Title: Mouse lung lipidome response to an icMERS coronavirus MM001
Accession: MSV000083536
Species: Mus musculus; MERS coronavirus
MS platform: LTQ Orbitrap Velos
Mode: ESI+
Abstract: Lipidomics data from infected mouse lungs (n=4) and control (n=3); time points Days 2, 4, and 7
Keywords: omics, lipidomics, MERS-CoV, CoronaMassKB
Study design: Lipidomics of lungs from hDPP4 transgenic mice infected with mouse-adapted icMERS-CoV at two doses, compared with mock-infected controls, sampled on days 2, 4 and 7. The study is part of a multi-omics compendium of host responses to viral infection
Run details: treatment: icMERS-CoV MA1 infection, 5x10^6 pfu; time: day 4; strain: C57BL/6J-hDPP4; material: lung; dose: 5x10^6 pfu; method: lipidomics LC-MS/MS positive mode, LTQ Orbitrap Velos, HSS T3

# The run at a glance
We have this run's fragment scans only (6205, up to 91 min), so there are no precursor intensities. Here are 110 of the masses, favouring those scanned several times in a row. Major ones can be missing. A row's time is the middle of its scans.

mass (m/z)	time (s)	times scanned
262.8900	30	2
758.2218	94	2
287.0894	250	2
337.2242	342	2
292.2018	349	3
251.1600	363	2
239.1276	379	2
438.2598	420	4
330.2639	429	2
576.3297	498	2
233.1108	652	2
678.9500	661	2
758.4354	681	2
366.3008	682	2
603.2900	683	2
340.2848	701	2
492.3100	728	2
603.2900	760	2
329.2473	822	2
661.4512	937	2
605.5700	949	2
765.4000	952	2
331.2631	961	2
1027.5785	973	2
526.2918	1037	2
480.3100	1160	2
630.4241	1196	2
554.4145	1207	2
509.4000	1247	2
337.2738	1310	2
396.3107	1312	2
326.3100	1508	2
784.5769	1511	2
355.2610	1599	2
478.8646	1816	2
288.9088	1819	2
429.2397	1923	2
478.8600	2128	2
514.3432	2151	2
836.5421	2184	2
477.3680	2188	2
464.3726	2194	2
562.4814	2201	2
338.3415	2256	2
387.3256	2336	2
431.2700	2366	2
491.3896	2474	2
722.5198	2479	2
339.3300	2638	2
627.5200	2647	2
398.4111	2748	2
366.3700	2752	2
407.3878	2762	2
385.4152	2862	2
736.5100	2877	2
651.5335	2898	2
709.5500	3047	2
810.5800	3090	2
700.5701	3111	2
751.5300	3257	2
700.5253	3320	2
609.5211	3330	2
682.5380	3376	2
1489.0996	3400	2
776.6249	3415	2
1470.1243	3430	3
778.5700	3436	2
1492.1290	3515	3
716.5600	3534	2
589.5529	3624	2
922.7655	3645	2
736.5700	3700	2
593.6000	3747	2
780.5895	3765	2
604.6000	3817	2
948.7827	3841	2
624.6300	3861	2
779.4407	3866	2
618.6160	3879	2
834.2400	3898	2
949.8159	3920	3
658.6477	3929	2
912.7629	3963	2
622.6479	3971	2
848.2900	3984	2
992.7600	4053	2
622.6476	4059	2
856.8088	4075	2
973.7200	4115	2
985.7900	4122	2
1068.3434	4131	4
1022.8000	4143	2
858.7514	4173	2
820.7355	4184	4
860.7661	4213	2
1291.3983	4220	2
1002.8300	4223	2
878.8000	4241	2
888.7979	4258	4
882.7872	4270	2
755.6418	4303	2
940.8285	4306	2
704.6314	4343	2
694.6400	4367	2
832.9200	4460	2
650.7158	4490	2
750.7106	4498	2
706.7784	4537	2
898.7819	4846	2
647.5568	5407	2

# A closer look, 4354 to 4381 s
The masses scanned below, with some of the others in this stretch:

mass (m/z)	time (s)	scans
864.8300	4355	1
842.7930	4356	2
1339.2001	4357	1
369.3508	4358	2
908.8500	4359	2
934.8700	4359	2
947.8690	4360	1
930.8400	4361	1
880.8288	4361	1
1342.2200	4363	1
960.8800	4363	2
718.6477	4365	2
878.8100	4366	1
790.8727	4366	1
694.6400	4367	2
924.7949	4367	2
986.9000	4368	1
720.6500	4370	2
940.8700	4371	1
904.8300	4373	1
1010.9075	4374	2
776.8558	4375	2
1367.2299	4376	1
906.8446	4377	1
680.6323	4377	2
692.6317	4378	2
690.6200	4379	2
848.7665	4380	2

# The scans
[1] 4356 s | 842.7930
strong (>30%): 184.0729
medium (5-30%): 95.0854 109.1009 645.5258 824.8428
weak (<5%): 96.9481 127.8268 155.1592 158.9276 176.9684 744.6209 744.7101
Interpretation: Small ions: 109.1009 C8H13+, 95.0854 C7H11+.

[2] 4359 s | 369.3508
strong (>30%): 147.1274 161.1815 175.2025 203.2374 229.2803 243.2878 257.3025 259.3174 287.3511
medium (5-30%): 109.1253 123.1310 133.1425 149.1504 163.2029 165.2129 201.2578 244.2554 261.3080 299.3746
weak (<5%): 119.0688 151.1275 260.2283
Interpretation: Ion formula C27H45+; adduct and structure open. A better scan would help confirm this. Some main peaks are unassigned, so the spectrum may be mixed.

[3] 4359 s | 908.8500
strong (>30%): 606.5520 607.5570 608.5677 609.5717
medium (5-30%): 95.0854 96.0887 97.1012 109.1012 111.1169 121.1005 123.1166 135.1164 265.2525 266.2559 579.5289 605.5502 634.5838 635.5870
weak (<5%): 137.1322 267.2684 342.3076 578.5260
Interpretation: Small ions: 135.1164 C10H15+, 123.1166 C9H15+, 111.1169 C8H15+, 109.1012 C8H13+, 97.1012 C7H13+, 95.0854 C7H11+.

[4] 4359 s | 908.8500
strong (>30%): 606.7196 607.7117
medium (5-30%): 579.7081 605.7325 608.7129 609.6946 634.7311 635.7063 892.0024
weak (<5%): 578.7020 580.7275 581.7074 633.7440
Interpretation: Tentative composition C57H112NO6+. The selected precursor is its M+2 isotope peak.

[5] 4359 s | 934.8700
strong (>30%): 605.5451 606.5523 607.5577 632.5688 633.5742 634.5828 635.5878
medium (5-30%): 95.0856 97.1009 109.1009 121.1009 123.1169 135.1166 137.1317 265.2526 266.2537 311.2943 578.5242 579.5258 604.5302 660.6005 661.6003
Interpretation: Tentative composition C59H114NO6+. The selected precursor is its M+2 isotope peak. (p = 0.54)

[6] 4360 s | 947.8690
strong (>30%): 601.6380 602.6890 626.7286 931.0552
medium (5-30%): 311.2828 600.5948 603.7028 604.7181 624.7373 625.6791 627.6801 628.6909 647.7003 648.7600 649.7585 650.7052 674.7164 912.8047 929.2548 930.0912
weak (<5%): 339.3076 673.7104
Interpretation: Tentative composition C59H115N2O6+. This ion alone may not settle the call.

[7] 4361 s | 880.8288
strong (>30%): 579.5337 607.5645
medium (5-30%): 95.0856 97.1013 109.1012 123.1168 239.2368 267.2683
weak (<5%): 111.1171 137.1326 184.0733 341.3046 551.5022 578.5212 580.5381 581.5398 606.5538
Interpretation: triacylglycerol; TG 52:0; C55H106O6; [M+NH4]+. Only the total of carbons and double bonds is known.
Assigned peaks:
  m/z 607.5645 C39H75O4+
  m/z 579.5337 C37H71O4+
  m/z 267.2683 C18H35O+
  m/z 239.2368 C16H31O+
  m/z 123.1168 C9H15+
  m/z 109.1012 C8H13+
  m/z 97.1013 C7H13+
  m/z 95.0856 C7H11+

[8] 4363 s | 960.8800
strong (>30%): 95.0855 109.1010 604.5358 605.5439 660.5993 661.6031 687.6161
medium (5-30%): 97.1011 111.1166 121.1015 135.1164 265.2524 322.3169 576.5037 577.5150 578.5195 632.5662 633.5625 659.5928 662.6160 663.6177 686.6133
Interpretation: Tentative composition C61H116NO6+. The selected precursor is its M+2 isotope peak. (p = 0.75)

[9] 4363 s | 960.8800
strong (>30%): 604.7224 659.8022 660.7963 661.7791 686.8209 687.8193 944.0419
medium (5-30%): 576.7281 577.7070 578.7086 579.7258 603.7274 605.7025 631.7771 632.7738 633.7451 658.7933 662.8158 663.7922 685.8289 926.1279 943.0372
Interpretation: Tentative composition C61H116NO6+. The selected precursor is its M+2 isotope peak.

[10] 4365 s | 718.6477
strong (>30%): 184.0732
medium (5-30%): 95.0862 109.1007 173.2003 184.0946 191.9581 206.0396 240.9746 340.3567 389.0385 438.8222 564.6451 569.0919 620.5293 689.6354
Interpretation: Small ions: 173.2003 C10H25N2+, 109.1007 C8H13+, 95.0862 C7H11+.

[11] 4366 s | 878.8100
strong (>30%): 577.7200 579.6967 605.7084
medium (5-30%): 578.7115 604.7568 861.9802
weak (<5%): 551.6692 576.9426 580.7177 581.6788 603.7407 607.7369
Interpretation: Tentative composition C55H108NO6+. A better scan would help confirm this.

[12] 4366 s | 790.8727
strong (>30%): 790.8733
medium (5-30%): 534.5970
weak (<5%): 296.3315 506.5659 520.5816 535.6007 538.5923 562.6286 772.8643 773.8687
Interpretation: [M+H]+ of C54H111NO; a weak lead is N,N-dioctadecyloctadecan-1-amine oxide, CCCCCCCCCCCCCCCCCC[N+]([O-])(CCCCCCCCCCCCCCCCCC)CCCCCCCCCCCCCCCCCC or something close to it. (p = 0.60).
Assigned peaks:
  m/z 790.8733 precursor
  m/z 772.8643 C54H110N+ (H2O lost)
  m/z 562.6286 C39H80N+
  m/z 538.5923 C36H76NO+
  m/z 534.5970 C37H76N+
  m/z 520.5816 C36H74N+
  m/z 506.5659 C35H72N+
  m/z 296.3315 C20H42N+

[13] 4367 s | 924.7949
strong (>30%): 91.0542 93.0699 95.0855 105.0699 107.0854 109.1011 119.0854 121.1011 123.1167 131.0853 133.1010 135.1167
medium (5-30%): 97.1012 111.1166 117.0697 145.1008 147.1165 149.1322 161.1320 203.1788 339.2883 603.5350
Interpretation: Likely formula C59H102O6 ([M+NH4]+, ion C59H106NO6+). (p = 1.00).
Assigned peaks:
  m/z 603.5350 C39H71O4+
  m/z 339.2883 C21H39O3+
  m/z 203.1788 C15H23+
  m/z 161.1320 C12H17+
  m/z 149.1322 C11H17+
  m/z 147.1165 C11H15+
  m/z 145.1008 C11H13+
  m/z 135.1167 C10H15+
  m/z 133.1010 C10H13+
  m/z 131.0853 C10H11+
  m/z 123.1167 C9H15+
  m/z 121.1011 C9H13+
  m/z 119.0854 C9H11+
  m/z 117.0697 C9H9+
  m/z 111.1166 C8H15+
  m/z 109.1011 C8H13+
  m/z 107.0854 C8H11+
  m/z 105.0699 C8H9+
  m/z 97.1012 C7H13+
  m/z 95.0855 C7H11+
  m/z 93.0699 C7H9+
  m/z 91.0542 C7H7+

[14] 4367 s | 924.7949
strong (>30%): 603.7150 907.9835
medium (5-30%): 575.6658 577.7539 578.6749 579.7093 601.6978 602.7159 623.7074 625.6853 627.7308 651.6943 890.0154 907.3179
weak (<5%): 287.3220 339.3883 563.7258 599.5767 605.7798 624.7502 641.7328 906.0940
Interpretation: Tentative composition C59H106NO6+.

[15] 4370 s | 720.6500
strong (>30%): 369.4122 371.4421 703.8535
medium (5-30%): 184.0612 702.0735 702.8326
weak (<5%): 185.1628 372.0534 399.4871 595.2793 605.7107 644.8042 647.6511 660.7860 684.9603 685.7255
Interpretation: Tentative composition C45H86NO5+. A better scan would help confirm this.

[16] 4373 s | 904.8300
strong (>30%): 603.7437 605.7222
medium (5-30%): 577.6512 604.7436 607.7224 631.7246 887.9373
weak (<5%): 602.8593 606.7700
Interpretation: Tentative composition C57H110NO6+.

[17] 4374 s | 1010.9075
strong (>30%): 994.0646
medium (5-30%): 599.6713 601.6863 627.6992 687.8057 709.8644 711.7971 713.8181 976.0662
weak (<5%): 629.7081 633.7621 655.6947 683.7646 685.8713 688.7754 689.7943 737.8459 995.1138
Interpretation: Tentative composition C65H120NO6+. Some main peaks are unassigned, so the spectrum may be mixed.

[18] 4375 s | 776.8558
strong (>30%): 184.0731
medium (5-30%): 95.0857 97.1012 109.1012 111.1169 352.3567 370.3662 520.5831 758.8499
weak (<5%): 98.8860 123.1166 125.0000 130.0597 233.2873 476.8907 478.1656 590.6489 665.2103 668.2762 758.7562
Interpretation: Small ions: 111.1169 C8H15+, 109.1012 C8H13+, 97.1012 C7H13+, 95.0857 C7H11+.

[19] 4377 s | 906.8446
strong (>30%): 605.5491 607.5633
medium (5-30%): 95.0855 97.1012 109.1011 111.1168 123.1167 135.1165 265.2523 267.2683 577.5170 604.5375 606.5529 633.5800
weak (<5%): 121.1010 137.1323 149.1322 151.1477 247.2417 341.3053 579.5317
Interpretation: [M+NH4]+ of TG 54:1, C57H108O6 (rule-based lipid annotation). Only the total of carbons and double bonds is known.
Assigned peaks:
  m/z 633.5800 C41H77O4+
  m/z 607.5633 C39H75O4+
  m/z 605.5491 C39H73O4+
  m/z 577.5170 C37H69O4+
  m/z 267.2683 C18H35O+
  m/z 265.2523 C18H33O+
  m/z 135.1165 C10H15+
  m/z 123.1167 C9H15+
  m/z 111.1168 C8H15+
  m/z 109.1011 C8H13+
  m/z 97.1012 C7H13+
  m/z 95.0855 C7H11+

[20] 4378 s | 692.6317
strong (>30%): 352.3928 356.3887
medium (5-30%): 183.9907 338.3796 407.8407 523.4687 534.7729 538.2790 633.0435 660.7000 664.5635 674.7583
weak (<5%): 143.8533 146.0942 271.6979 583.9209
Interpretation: Ranked ion formulas (unconfirmed): C47H82NO2+ 0.48.

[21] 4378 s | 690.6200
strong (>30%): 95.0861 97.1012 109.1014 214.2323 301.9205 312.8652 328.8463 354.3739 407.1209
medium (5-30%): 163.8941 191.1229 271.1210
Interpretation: Tentative composition C47H80NO2+. A better scan would help confirm this. (p = 0.79).
Assigned peaks:
  m/z 354.3739 C23H48NO+
  m/z 109.1014 C8H13+
  m/z 97.1012 C7H13+
  m/z 95.0861 C7H11+

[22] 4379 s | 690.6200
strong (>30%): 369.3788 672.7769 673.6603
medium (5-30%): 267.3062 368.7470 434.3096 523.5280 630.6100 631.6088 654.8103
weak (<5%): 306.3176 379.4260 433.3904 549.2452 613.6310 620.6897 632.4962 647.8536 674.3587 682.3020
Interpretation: Tentative composition C47H80NO2+. A better scan would help confirm this.

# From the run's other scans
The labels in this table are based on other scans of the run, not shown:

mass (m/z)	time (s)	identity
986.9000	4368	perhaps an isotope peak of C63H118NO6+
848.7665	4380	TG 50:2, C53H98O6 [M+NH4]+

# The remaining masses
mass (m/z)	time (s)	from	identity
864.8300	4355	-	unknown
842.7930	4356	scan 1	unknown
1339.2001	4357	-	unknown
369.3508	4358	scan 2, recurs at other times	probably C27H45+ (the spectrum may be mixed) (perhaps background, or a peak's tail)
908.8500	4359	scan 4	perhaps an isotope peak of C57H112NO6+
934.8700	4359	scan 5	perhaps an isotope peak of C59H114NO6+
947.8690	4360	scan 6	tentatively C59H115N2O6+
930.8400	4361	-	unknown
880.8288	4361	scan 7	TG 52:0, C55H106O6 [M+NH4]+
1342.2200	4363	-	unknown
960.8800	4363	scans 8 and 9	perhaps an isotope peak of C61H116NO6+
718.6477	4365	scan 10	unknown
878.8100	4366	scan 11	tentatively C55H108NO6+
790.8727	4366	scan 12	tentatively N,N-dioctadecyloctadecan-1-amine oxide or an isomer, C54H111NO [M+H]+, usually a lab contaminant
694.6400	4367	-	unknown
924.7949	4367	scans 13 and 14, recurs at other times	probably C59H102O6 [M+NH4]+ (perhaps background, or a peak's tail)
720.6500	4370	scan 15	tentatively C45H86NO5+
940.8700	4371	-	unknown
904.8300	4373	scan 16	tentatively C57H110NO6+
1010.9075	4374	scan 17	tentatively C65H120NO6+ (the spectrum may be mixed)
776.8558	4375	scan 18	unknown
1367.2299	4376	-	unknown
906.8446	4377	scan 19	TG 54:1, C57H108O6 [M+NH4]+
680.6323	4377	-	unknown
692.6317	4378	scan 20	unknown
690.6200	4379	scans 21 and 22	tentatively C47H80NO2+